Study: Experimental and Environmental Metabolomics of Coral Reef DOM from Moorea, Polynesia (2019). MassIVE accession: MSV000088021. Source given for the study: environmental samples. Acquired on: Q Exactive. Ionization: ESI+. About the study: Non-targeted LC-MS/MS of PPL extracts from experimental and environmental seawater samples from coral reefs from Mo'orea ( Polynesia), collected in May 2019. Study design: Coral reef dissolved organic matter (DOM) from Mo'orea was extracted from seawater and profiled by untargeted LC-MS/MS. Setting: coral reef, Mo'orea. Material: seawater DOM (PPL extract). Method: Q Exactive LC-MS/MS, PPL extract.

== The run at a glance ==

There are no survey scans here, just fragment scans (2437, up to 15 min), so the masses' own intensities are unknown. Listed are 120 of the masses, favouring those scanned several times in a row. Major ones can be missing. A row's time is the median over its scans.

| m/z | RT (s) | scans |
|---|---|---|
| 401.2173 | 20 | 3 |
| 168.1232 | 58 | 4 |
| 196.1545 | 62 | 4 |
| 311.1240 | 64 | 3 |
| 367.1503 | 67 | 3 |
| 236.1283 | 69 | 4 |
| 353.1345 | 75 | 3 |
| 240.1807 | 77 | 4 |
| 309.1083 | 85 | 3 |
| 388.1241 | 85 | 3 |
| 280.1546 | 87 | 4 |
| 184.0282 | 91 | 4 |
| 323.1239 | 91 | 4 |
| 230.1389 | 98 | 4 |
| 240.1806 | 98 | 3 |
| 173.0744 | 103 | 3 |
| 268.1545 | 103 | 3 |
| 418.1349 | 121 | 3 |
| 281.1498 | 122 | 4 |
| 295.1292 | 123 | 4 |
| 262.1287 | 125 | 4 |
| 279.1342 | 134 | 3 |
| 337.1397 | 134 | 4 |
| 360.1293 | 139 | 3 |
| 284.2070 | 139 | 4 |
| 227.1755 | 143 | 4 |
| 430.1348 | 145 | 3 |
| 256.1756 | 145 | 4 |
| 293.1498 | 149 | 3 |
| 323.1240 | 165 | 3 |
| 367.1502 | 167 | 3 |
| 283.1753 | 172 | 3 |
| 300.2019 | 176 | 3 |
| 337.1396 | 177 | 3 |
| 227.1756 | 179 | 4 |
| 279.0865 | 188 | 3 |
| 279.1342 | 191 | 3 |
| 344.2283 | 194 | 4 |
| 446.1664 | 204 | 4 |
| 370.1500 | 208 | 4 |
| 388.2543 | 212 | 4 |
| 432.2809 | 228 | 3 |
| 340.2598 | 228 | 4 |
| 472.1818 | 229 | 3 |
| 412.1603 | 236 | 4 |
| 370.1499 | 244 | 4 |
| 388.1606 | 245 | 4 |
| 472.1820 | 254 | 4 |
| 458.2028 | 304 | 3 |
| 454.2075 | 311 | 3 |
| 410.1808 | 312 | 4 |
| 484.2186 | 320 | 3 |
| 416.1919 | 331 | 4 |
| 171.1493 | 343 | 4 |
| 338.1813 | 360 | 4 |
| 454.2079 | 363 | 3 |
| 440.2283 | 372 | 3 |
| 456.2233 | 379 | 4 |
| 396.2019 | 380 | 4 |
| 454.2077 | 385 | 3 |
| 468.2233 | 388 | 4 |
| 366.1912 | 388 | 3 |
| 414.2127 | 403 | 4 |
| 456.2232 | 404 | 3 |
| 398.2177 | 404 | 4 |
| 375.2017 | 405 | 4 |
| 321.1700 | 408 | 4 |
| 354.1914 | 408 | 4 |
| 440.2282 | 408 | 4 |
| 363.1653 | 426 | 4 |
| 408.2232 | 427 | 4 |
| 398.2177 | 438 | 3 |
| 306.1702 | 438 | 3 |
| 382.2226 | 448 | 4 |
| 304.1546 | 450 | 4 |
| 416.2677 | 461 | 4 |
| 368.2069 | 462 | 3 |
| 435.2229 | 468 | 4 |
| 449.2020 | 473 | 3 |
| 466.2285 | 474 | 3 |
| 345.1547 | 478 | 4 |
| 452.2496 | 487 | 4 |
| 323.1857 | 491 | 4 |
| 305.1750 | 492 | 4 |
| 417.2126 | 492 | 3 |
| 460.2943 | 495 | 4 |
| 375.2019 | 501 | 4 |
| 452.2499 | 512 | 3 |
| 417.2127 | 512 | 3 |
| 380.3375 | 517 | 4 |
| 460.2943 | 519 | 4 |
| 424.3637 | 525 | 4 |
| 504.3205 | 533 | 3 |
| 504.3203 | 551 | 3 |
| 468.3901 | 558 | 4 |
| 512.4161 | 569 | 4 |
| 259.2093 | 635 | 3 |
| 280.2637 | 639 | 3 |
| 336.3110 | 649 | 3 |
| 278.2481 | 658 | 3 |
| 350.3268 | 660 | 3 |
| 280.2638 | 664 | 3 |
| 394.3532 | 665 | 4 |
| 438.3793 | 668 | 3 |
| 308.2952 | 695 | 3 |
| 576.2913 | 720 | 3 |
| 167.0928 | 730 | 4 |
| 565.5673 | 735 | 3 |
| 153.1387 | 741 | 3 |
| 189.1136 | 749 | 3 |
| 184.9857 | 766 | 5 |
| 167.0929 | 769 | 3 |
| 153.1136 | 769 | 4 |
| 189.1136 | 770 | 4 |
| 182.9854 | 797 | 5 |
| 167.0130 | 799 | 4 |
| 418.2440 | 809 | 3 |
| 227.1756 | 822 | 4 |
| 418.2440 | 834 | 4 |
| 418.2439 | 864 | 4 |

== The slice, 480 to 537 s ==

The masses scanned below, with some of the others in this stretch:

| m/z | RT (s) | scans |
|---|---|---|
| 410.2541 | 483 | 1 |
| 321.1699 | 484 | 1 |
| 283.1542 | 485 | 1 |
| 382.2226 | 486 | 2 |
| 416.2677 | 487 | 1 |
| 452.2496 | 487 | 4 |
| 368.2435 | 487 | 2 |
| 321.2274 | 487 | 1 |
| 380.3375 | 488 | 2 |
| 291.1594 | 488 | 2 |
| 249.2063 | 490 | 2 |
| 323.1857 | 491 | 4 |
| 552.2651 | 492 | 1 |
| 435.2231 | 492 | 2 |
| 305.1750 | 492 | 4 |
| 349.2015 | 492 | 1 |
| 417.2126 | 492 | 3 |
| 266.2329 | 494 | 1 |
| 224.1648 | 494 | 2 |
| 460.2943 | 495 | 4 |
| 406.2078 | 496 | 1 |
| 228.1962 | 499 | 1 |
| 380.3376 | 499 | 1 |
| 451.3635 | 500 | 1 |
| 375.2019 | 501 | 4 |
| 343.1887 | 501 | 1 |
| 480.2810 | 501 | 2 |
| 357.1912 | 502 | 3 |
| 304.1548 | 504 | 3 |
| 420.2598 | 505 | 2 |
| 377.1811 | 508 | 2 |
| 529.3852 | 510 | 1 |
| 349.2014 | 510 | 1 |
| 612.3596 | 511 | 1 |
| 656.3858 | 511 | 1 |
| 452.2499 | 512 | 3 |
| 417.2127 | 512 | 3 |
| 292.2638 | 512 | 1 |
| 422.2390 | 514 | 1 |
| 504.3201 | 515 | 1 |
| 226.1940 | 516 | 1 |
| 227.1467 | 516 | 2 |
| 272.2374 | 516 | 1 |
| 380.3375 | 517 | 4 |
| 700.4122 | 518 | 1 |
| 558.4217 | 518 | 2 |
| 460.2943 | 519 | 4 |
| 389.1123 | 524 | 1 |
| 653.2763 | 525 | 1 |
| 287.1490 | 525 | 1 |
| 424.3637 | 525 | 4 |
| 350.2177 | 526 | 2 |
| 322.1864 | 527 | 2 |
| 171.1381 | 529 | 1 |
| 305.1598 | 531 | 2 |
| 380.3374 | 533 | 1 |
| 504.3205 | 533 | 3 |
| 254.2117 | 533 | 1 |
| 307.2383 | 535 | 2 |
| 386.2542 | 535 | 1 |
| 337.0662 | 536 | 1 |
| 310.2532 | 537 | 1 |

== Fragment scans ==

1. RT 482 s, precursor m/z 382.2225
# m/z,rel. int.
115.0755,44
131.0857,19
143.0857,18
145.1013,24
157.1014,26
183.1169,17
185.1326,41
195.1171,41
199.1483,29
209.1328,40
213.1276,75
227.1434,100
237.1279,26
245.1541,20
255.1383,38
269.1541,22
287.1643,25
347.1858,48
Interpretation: Likely formula C20H28O6 ([M+NH4]+, ion C20H32NO6+).
Annotated peaks:
  115.0755: C6H11O2+
  131.0857: C10H11+
  143.0857: C11H11+
  145.1013: C11H13+
  157.1014: C12H13+
  183.1169: C14H15+
  185.1326: C14H17+
  195.1171: C15H15+
  199.1483: C15H19+
  209.1328: C16H17+
  237.1279: C17H17O+
  245.1541: C16H21O2+
  255.1383: C17H19O2+
  269.1541: C18H21O2+
  287.1643: C18H23O3+
  347.1858: C20H27O5+ (loss of H2O + NH3)

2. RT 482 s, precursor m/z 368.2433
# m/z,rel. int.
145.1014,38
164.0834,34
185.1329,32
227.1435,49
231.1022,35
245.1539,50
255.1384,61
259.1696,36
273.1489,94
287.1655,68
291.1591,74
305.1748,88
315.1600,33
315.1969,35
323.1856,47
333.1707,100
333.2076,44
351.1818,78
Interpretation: Likely formula C20H30O5 ([M+NH4]+, ion C20H34NO5+).
Annotated peaks:
  145.1014: C11H13+
  164.0834: C10H12O2+•
  185.1329: C14H17+
  255.1384: C17H19O2+
  259.1696: C17H23O2+
  273.1489: C17H21O3+
  287.1655: C18H23O3+
  291.1591: C17H23O4+
  305.1748: C18H25O4+
  323.1856: C18H27O5+ (loss of C2H7N)

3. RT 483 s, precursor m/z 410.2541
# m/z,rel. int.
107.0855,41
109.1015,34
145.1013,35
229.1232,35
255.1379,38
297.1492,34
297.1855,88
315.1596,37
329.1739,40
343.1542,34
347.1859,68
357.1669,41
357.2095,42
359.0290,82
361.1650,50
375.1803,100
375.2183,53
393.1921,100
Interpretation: Likely formula C22H32O6 ([M+NH4]+, ion C22H36NO6+).
Annotated peaks:
  107.0855: C8H11+
  109.1015: C8H13+
  145.1013: C11H13+
  297.1492: C19H21O3+
  297.1855: C20H25O2+
  315.1596: C19H23O4+
  347.1859: C20H27O5+

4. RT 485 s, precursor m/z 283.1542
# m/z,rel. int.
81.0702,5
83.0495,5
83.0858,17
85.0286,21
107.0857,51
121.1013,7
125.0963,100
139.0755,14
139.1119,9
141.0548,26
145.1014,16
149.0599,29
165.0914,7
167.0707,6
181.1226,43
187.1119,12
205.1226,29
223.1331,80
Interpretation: Likely formula C15H22O5 ([M+H]+, ion C15H23O5+).
Annotated peaks:
  81.0702: C6H9+
  83.0495: C5H7O+
  83.0858: C6H11+
  85.0286: C4H5O2+
  107.0857: C8H11+
  121.1013: C9H13+
  125.0963: C8H13O+
  139.0755: C8H11O2+
  139.1119: C9H15O+
  141.0548: C7H9O3+
  145.1014: C11H13+
  149.0599: C9H9O2+
  165.0914: C10H13O2+
  167.0707: C9H11O3+
  181.1226: C11H17O2+
  187.1119: C13H15O+
  205.1226: C13H17O2+ (loss of C2H6O3)
  223.1331: C13H19O3+ (loss of C2H4O2)

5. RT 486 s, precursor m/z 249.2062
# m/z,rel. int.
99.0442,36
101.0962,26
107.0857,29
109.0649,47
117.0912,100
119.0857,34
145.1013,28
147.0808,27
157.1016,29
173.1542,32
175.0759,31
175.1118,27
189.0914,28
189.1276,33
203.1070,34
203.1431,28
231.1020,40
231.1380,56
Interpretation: Likely formula C13H28O4 ([M+H]+, ion C13H29O4+).

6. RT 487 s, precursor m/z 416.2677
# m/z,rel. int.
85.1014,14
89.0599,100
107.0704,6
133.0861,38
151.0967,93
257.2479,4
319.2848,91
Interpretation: [M+NH4]+ of C18H38O7S; a weak lead is 2-[2-(2-dodecoxyethoxy)ethoxy]ethyl hydrogen sulfate, CCCCCCCCCCCCOCCOCCOCCOS(=O)(=O)O or something close to it. Class: Organic sulfuric acids and derivatives.
Chance of each structure for C18H38O7S [M+NH4]+:
  47% 2-[2-(2-dodecoxyethoxy)ethoxy]ethyl hydrogen sulfate, CCCCCCCCCCCCOCCOCCOCCOS(=O)(=O)O
  53% other
Annotated peaks:
  85.1014: C6H13+
  89.0599: C4H9O2+
  107.0704: C4H11O3+
  133.0861: C6H13O3+
  151.0967: C6H15O4+
  257.2479: C16H33O2+
  319.2848: C18H39O4+ (loss of H3NO3S)

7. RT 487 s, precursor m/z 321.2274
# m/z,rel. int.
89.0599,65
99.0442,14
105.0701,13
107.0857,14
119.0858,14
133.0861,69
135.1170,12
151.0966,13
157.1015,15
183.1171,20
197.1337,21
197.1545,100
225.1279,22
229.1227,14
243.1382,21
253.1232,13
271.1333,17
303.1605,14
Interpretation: Likely formula C16H32O6 ([M+H]+, ion C16H33O6+). Some main peaks are unassigned, so the spectrum may be mixed.

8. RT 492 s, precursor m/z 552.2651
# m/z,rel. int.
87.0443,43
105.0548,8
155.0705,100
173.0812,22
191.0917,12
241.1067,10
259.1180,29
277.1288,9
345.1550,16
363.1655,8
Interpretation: [M+NH4]+ of C24H38O13, probably CC(O)CC(=O)OC(C)CC(=O)OC(C)CC(=O)OC(C)CC(=O)OC(C)CC(=O)OC(C)CC(=O)O. Class: Carboxylic acids and derivatives.
Chance of each structure for C24H38O13 [M+NH4]+:
  76% CC(O)CC(=O)OC(C)CC(=O)OC(C)CC(=O)OC(C)CC(=O)OC(C)CC(=O)OC(C)CC(=O)O
  24% other
Annotated peaks:
  87.0443: C4H7O2+
  105.0548: C4H9O3+
  155.0705: C8H11O3+
  173.0812: C8H13O4+
  191.0917: C8H15O5+
  241.1067: C12H17O5+
  259.1180: C12H19O6+
  277.1288: C12H21O7+
  345.1550: C16H25O8+
  363.1655: C16H27O9+

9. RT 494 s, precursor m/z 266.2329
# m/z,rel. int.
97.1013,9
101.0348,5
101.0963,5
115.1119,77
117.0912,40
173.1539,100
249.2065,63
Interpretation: Appears at about the same time as scan 5, and together they fit one molecule, C13H28O4, as [M+H]+ there and [M+NH4]+ here. [M+NH4]+ of C13H28O4, probably Tri(propylene glycol) butyl ether, CCCCOCC(C)OCC(C)OCC(C)O. Class: Organooxygen compounds.
Chance of each structure for C13H28O4 [M+NH4]+:
  71% Tri(propylene glycol) butyl ether, CCCCOCC(C)OCC(C)OCC(C)O
  8% 3-[3-(3-butoxypropoxy)propoxy]propan-1-ol, CCCCOCCCOCCCOCCCO
  21% other
Annotated peaks:
  97.1013: C7H13+
  101.0963: C6H13O+
  115.1119: C7H15O+
  117.0912: C6H13O2+
  173.1539: C10H21O2+
  249.2065: C13H29O4+ (loss of NH3)

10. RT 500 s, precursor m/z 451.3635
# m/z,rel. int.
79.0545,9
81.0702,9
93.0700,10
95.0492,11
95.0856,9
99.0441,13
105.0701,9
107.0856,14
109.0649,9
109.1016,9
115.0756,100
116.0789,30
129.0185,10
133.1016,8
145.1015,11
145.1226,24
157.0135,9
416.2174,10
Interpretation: Ion formula probably C24H51O7+. A better scan would help confirm this.
Annotated peaks:
  79.0545: C6H7+
  81.0702: C6H9+
  93.0700: C7H9+
  95.0492: C6H7O+
  95.0856: C7H11+
  99.0441: C5H7O2+
  105.0701: C8H9+
  107.0856: C8H11+
  109.0649: C7H9O+
  109.1016: C8H13+
  115.0756: C6H11O2+
  129.0185: C5H5O4+
  133.1016: C10H13+
  145.1015: C11H13+
  145.1226: C8H17O2+

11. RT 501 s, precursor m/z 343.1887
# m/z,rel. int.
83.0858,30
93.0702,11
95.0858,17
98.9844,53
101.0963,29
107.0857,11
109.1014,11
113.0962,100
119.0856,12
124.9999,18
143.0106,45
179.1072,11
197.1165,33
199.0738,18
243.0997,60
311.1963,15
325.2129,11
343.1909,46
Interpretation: Ion formula probably C14H32O7P+.
Annotated peaks:
  83.0858: C6H11+
  93.0702: C7H9+
  95.0858: C7H11+
  98.9844: H4O4P+
  101.0963: C6H13O+
  107.0857: C8H11+
  109.1014: C8H13+
  113.0962: C7H13O+
  119.0856: C9H11+
  124.9999: C2H6O4P+
  143.0106: C2H8O5P+
  179.1072: C11H15O2+
  197.1165: C11H17O3+
  199.0738: C6H16O5P+
  243.0997: C8H20O6P+
  343.1909: C14H32O7P+ precursor

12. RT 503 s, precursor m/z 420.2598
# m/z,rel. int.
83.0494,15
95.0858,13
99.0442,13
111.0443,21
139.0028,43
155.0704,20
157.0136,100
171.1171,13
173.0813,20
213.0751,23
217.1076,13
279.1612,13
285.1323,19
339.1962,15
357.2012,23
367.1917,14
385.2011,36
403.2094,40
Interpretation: Ion formula probably C20H38NO8+. This ion alone may not settle the call.
Annotated peaks:
  83.0494: C5H7O+
  95.0858: C7H11+
  99.0442: C5H7O2+
  111.0443: C6H7O2+
  155.0704: C8H11O3+
  157.0136: C6H5O5+
  171.1171: C13H15+
  173.0813: C8H13O4+
  213.0751: C10H13O5+
  217.1076: C10H17O5+

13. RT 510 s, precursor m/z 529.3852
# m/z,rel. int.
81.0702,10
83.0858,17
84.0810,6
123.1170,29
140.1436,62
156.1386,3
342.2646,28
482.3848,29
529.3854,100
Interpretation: Ion formula probably C28H53N2O7+.
Annotated peaks:
  81.0702: C6H9+
  83.0858: C6H11+
  84.0810: C5H10N+
  123.1170: C9H15+
  140.1436: C9H18N+
  156.1386: C9H18NO+
  342.2646: C19H36NO4+
  529.3854: C28H53N2O7+ precursor

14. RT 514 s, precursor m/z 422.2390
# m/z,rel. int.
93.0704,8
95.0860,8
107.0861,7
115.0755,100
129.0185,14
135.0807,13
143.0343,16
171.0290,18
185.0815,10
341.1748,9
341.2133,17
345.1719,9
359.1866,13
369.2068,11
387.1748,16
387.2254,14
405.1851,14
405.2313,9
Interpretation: Ion formula probably C19H36NO9+.
Annotated peaks:
  93.0704: C7H9+
  95.0860: C7H11+
  107.0861: C8H11+
  115.0755: C6H11O2+
  129.0185: C5H5O4+
  135.0807: C9H11O+
  143.0343: C6H7O4+
  171.0290: C7H7O5+
  185.0815: C9H13O4+
  387.2254: C19H33NO7+•

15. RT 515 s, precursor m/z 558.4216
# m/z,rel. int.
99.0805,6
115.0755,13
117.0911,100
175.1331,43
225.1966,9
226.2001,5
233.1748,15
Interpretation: Tentatively PPG (9), CC(O)COC(C)COC(C)COC(C)COC(C)COC(C)COC(C)COC(C)COC(C)CO (C27H56O10, [M+NH4]+). Class: Organooxygen compounds.
Chance of each structure for C27H56O10 [M+NH4]+:
  66% PPG (9), CC(O)COC(C)COC(C)COC(C)COC(C)COC(C)COC(C)COC(C)COC(C)CO
  34% other
Annotated peaks:
  99.0805: C6H11O+
  115.0755: C6H11O2+
  117.0911: C6H13O2+
  175.1331: C9H19O3+
  233.1748: C12H25O4+

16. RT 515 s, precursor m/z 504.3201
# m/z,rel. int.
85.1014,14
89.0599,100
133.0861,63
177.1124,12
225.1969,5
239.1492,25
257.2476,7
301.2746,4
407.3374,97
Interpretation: Likely C12-alkyl-5-ethoxy-sulfate, CCCCCCCCCCCCOCCOCCOCCOCCOCCOS(=O)(=O)O or a close isomer (C22H46O9S, [M+NH4]+). Class: Organic sulfuric acids and derivatives.
Annotated peaks:
  85.1014: C6H13+
  89.0599: C4H9O2+
  133.0861: C6H13O3+
  177.1124: C8H17O4+
  239.1492: C10H23O6+
  257.2476: C16H33O2+
  301.2746: C18H37O3+
  407.3374: C22H47O6+ (loss of H3NO3S)

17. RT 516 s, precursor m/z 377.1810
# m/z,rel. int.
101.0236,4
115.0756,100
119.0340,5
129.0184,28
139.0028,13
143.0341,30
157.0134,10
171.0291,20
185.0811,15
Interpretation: [M+H]+ of C17H28O9; a weak lead is CCCCOC(=O)CC(O)(CC(=O)OCCCC)C(=O)OCC(=O)OC or something close to it.
Annotated peaks:
  101.0236: C4H5O3+
  115.0756: C6H11O2+
  119.0340: C4H7O4+
  129.0184: C5H5O4+
  143.0341: C6H7O4+
  157.0134: C6H5O5+
  171.0291: C7H7O5+
  185.0811: C9H13O4+

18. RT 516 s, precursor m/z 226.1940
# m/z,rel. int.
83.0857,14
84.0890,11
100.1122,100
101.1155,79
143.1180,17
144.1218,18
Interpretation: No confident formula. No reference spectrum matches.

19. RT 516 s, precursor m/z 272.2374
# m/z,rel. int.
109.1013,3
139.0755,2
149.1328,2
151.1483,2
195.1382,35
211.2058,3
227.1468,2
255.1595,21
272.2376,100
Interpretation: Fragments with one fitting formula: 149.1328 C11H17+, 109.1013 C8H13+. No confident formula. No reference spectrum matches.

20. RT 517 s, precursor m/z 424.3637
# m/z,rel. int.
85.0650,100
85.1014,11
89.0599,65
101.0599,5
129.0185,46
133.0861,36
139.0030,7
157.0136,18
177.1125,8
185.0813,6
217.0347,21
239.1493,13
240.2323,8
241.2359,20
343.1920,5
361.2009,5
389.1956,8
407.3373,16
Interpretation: Likely Laureth-5, CCCCCCCCCCCCOCCOCCOCCOCCOCCO or a close isomer (C22H46O6, [M+NH4]+). Class: Organooxygen compounds.
Chance of each structure for C22H46O6 [M+NH4]+:
  16% Laureth-5, CCCCCCCCCCCCOCCOCCOCCOCCOCCO
  84% other
Annotated peaks:
  85.0650: C5H9O+
  85.1014: C6H13+
  101.0599: C5H9O2+
  239.1493: C10H23O6+
  407.3373: C22H47O6+ (loss of NH3)

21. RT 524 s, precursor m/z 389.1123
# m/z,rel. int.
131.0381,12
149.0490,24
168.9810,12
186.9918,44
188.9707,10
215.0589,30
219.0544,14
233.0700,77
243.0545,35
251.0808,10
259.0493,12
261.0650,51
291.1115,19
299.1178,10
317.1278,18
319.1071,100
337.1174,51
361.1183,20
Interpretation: Ion formula probably C17H17F4N2O4+.
Annotated peaks:
  215.0589: C9H10FNO4+•
  219.0544: C9H7F4N2+
  233.0700: C10H9F4N2+
  243.0545: C11H7F4N2+
  251.0808: C10H11F4N2O+
  259.0493: C11H7F4N2O+
  261.0650: C11H9F4N2O+
  299.1178: C15H15F4N2+ (loss of C2H2O4)
  317.1278: C15H17F4N2O+ (loss of C2O3)
  319.1071: C14H15F4N2O2+ (loss of C3H2O2)
  361.1183: C16H17F4N2O3+ (loss of CO)

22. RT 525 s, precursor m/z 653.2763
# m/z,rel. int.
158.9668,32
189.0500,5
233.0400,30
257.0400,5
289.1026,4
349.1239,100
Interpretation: Formula candidates: C29H50O12PS+ 0.67. The first would be C29H49O12PS as [M+H]+. Assuming C29H50O12PS+: peaks explained: 349.1239 C15H26O5PS+, 289.1026 C13H22O3PS+, 257.0400 C11H14O3PS+, 233.0400 C9H14O3PS+. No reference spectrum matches.

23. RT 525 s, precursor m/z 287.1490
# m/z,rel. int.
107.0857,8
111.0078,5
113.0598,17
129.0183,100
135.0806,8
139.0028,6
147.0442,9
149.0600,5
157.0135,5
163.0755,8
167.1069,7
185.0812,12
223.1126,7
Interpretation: Ion formula probably C14H23O6+.
Annotated peaks:
  107.0857: C8H11+
  111.0078: C5H3O3+
  113.0598: C6H9O2+
  129.0183: C5H5O4+
  135.0806: C9H11O+
  147.0442: C9H7O2+
  149.0600: C9H9O2+
  157.0135: C6H5O5+
  167.1069: C10H15O2+
  185.0812: C9H13O4+

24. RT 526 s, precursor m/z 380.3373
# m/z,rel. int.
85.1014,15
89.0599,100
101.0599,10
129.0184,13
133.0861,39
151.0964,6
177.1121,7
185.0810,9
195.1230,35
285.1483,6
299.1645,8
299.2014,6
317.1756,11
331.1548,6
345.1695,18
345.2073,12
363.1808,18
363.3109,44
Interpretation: Likely 3,6,9,12-Tetraoxatetracosan-1-ol, CCCCCCCCCCCCOCCOCCOCCOCCO or a close isomer (C20H42O5, [M+NH4]+). Class: Organooxygen compounds.
Chance of each structure for C20H42O5 [M+NH4]+:
  36% 3,6,9,12-Tetraoxatetracosan-1-ol, CCCCCCCCCCCCOCCOCCOCCOCCO
  64% other
Annotated peaks:
  85.1014: C6H13+
  101.0599: C5H9O2+
  151.0964: C6H15O4+
  195.1230: C8H19O5+
  363.3109: C20H43O5+ (loss of NH3)

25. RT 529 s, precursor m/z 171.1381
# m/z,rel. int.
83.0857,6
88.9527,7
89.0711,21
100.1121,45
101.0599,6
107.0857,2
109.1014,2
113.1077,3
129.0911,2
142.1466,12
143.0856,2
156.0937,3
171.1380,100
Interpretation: Likely formula C10H18O2 ([M+H]+, ion C10H19O2+).

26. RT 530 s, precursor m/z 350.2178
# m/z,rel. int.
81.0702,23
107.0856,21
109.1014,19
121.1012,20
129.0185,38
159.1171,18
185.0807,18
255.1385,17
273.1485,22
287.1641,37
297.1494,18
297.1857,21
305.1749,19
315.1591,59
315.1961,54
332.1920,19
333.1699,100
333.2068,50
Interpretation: Ion formula C16H32NO7+; adduct and structure open. A better scan would help confirm this.

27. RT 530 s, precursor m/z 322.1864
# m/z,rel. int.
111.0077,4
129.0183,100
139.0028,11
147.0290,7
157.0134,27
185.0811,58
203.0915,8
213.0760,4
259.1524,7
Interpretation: [M+NH4]+ of C14H24O7; a weak lead is 1,3-Dibutyl citrate, CCCCOC(=O)CC(O)(CC(=O)OCCCC)C(=O)O or something close to it. Class: Carboxylic acids and derivatives.
Chance of each structure for C14H24O7 [M+NH4]+:
  28% 1,3-Dibutyl citrate, CCCCOC(=O)CC(O)(CC(=O)OCCCC)C(=O)O
  9% 5-butoxy-3-butoxycarbonyl-3-hydroxy-5-oxopentanoic acid, CCCCOC(=O)CC(O)(CC(=O)O)C(=O)OCCCC
  63% other
Annotated peaks:
  111.0077: C5H3O3+
  129.0183: C5H5O4+
  147.0290: C5H7O5+
  157.0134: C6H5O5+
  203.0915: C9H15O5+

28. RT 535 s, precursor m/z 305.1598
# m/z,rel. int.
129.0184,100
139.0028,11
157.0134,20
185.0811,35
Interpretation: Appears at about the same time as scan 27, and together they fit one molecule, C14H24O7, as [M+NH4]+ there and [M+H]+ here. [M+H]+ of C14H24O7; a weak lead is 1,3-Dibutyl citrate, CCCCOC(=O)CC(O)(CC(=O)OCCCC)C(=O)O or something close to it. Class: Carboxylic acids and derivatives.
Annotated peaks:
  129.0184: C5H5O4+
  157.0134: C6H5O5+
  185.0811: C9H13O4+

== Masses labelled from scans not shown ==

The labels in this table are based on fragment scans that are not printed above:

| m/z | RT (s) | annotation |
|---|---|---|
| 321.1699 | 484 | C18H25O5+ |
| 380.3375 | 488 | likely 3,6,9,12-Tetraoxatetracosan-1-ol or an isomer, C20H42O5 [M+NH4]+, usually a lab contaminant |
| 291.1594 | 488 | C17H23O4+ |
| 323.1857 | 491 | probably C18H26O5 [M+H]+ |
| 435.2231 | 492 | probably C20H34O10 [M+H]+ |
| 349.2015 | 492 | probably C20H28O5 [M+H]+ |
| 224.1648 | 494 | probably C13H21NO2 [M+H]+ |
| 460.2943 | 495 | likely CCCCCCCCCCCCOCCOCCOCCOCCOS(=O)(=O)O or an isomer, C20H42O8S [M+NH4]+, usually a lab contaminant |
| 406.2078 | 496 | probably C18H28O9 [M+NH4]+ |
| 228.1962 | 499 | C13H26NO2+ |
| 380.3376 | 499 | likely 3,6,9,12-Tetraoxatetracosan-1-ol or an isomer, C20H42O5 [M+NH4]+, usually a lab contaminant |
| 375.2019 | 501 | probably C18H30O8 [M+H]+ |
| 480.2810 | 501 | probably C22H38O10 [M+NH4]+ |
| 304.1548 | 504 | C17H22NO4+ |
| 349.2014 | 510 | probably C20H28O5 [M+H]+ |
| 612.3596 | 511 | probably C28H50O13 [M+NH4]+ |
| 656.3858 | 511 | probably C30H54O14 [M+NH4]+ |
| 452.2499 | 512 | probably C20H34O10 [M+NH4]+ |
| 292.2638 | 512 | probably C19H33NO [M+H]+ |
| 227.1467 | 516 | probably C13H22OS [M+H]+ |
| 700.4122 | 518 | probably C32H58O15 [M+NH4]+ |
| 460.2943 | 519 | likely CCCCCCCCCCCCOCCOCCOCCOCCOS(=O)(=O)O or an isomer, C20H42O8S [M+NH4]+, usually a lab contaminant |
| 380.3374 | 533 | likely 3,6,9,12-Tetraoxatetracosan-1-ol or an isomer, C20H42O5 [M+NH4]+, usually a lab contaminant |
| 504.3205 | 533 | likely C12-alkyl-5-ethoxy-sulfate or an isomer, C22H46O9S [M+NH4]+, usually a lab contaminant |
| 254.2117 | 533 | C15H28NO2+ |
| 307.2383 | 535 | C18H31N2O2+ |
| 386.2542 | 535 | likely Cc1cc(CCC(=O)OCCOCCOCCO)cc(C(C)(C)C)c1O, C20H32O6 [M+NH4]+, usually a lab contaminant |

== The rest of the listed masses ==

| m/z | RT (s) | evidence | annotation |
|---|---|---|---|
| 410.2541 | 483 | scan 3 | probably C22H32O6 [M+NH4]+ |
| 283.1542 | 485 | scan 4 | probably C15H22O5 [M+H]+ |
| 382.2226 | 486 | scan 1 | probably C20H28O6 [M+NH4]+ |
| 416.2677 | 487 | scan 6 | tentatively 2-[2-(2-dodecoxyethoxy)ethoxy]ethyl hydrogen sulfate or an isomer, C18H38O7S [M+NH4]+, usually a lab contaminant |
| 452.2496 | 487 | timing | probably [M+NH4]+ of the molecule that gives 435.2231 (C20H34O10) |
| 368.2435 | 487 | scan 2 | probably C20H30O5 [M+NH4]+ |
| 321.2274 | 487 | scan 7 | probably C16H32O6 [M+H]+ (the spectrum may be mixed) |
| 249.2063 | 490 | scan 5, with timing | probably [M+H]+ of the molecule that gives 266.2329 (likely Tri(propylene glycol) butyl ether), usually a lab contaminant |
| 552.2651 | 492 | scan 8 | likely CC(O)CC(=O)OC(C)CC(=O)OC(C)CC(=O)OC(C)CC(=O)OC(C)CC(=O)OC(C)CC(=O)O, C24H38O13 [M+NH4]+, usually a lab contaminant |
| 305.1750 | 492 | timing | probably [M+H-H2O]+ of the molecule that gives 323.1857 (C18H26O5) |
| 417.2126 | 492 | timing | probably [M+H-H2O]+ of the molecule that gives 435.2231 (C20H34O10) |
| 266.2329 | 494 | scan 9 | likely Tri(propylene glycol) butyl ether, C13H28O4 [M+NH4]+, usually a lab contaminant |
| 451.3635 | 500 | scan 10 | tentatively C24H51O7+ |
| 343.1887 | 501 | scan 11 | tentatively C14H32O7P+ |
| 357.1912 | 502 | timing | probably [M+H-H2O]+ of the molecule that gives 375.2019 (C18H30O8) |
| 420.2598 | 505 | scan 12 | tentatively C20H38NO8+ |
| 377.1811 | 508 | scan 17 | tentatively CCCCOC(=O)CC(O)(CC(=O)OCCCC)C(=O)OCC(=O)OC or an isomer, C17H28O9 [M+H]+ |
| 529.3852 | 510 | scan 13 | tentatively C28H53N2O7+ |
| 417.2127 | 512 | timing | probably [M+H-H2O]+ of the molecule that gives 452.2499 (C20H34O10) |
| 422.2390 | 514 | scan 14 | tentatively C19H36NO9+ |
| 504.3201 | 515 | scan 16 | likely C12-alkyl-5-ethoxy-sulfate or an isomer, C22H46O9S [M+NH4]+, usually a lab contaminant |
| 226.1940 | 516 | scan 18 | unknown |
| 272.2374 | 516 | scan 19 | unknown |
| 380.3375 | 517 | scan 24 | likely 3,6,9,12-Tetraoxatetracosan-1-ol or an isomer, C20H42O5 [M+NH4]+, usually a lab contaminant |
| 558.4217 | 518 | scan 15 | tentatively PPG (9), C27H56O10 [M+NH4]+, usually a lab contaminant |
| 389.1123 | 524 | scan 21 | tentatively C17H17F4N2O4+ |
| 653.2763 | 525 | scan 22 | unknown |
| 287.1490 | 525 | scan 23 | tentatively C14H23O6+ |
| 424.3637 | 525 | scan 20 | likely Laureth-5 or an isomer, C22H46O6 [M+NH4]+, usually a lab contaminant |
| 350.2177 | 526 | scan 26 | probably C16H32NO7+ |
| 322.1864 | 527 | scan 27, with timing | probably [M+NH4]+ of the molecule that gives 305.1598 (tentatively 1,3-Dibutyl citrate or an isomer), usually a lab contaminant |
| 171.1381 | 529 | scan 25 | probably C10H18O2 [M+H]+ |
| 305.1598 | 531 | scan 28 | tentatively 1,3-Dibutyl citrate or an isomer, C14H24O7 [M+H]+, usually a lab contaminant |
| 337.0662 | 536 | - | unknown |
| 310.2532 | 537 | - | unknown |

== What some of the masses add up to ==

- At 491 s, 2 masses probably come from one molecule, C18H26O5: 323.1857 [M+H]+ and 305.1750 [M+H-H2O]+.
- At 492 s, 3 masses probably come from one molecule, C20H34O10: 435.2231 [M+H]+, 452.2496 [M+NH4]+ and 417.2126 [M+H-H2O]+.
- At 494 s, 2 masses probably come from one molecule, likely Tri(propylene glycol) butyl ether (C13H28O4), usually a lab contaminant: 266.2329 [M+NH4]+ and 249.2063 [M+H]+.
- At 501 s, 2 masses probably come from one molecule, C18H30O8: 375.2019 [M+H]+ and 357.1912 [M+H-H2O]+.
- At 512 s, 2 masses probably come from one molecule, C20H34O10: 452.2499 [M+NH4]+ and 417.2127 [M+H-H2O]+.
- At 531 s, 2 masses probably come from one molecule, tentatively 1,3-Dibutyl citrate or an isomer (C14H24O7), usually a lab contaminant: 305.1598 [M+H]+ and 322.1864 [M+NH4]+.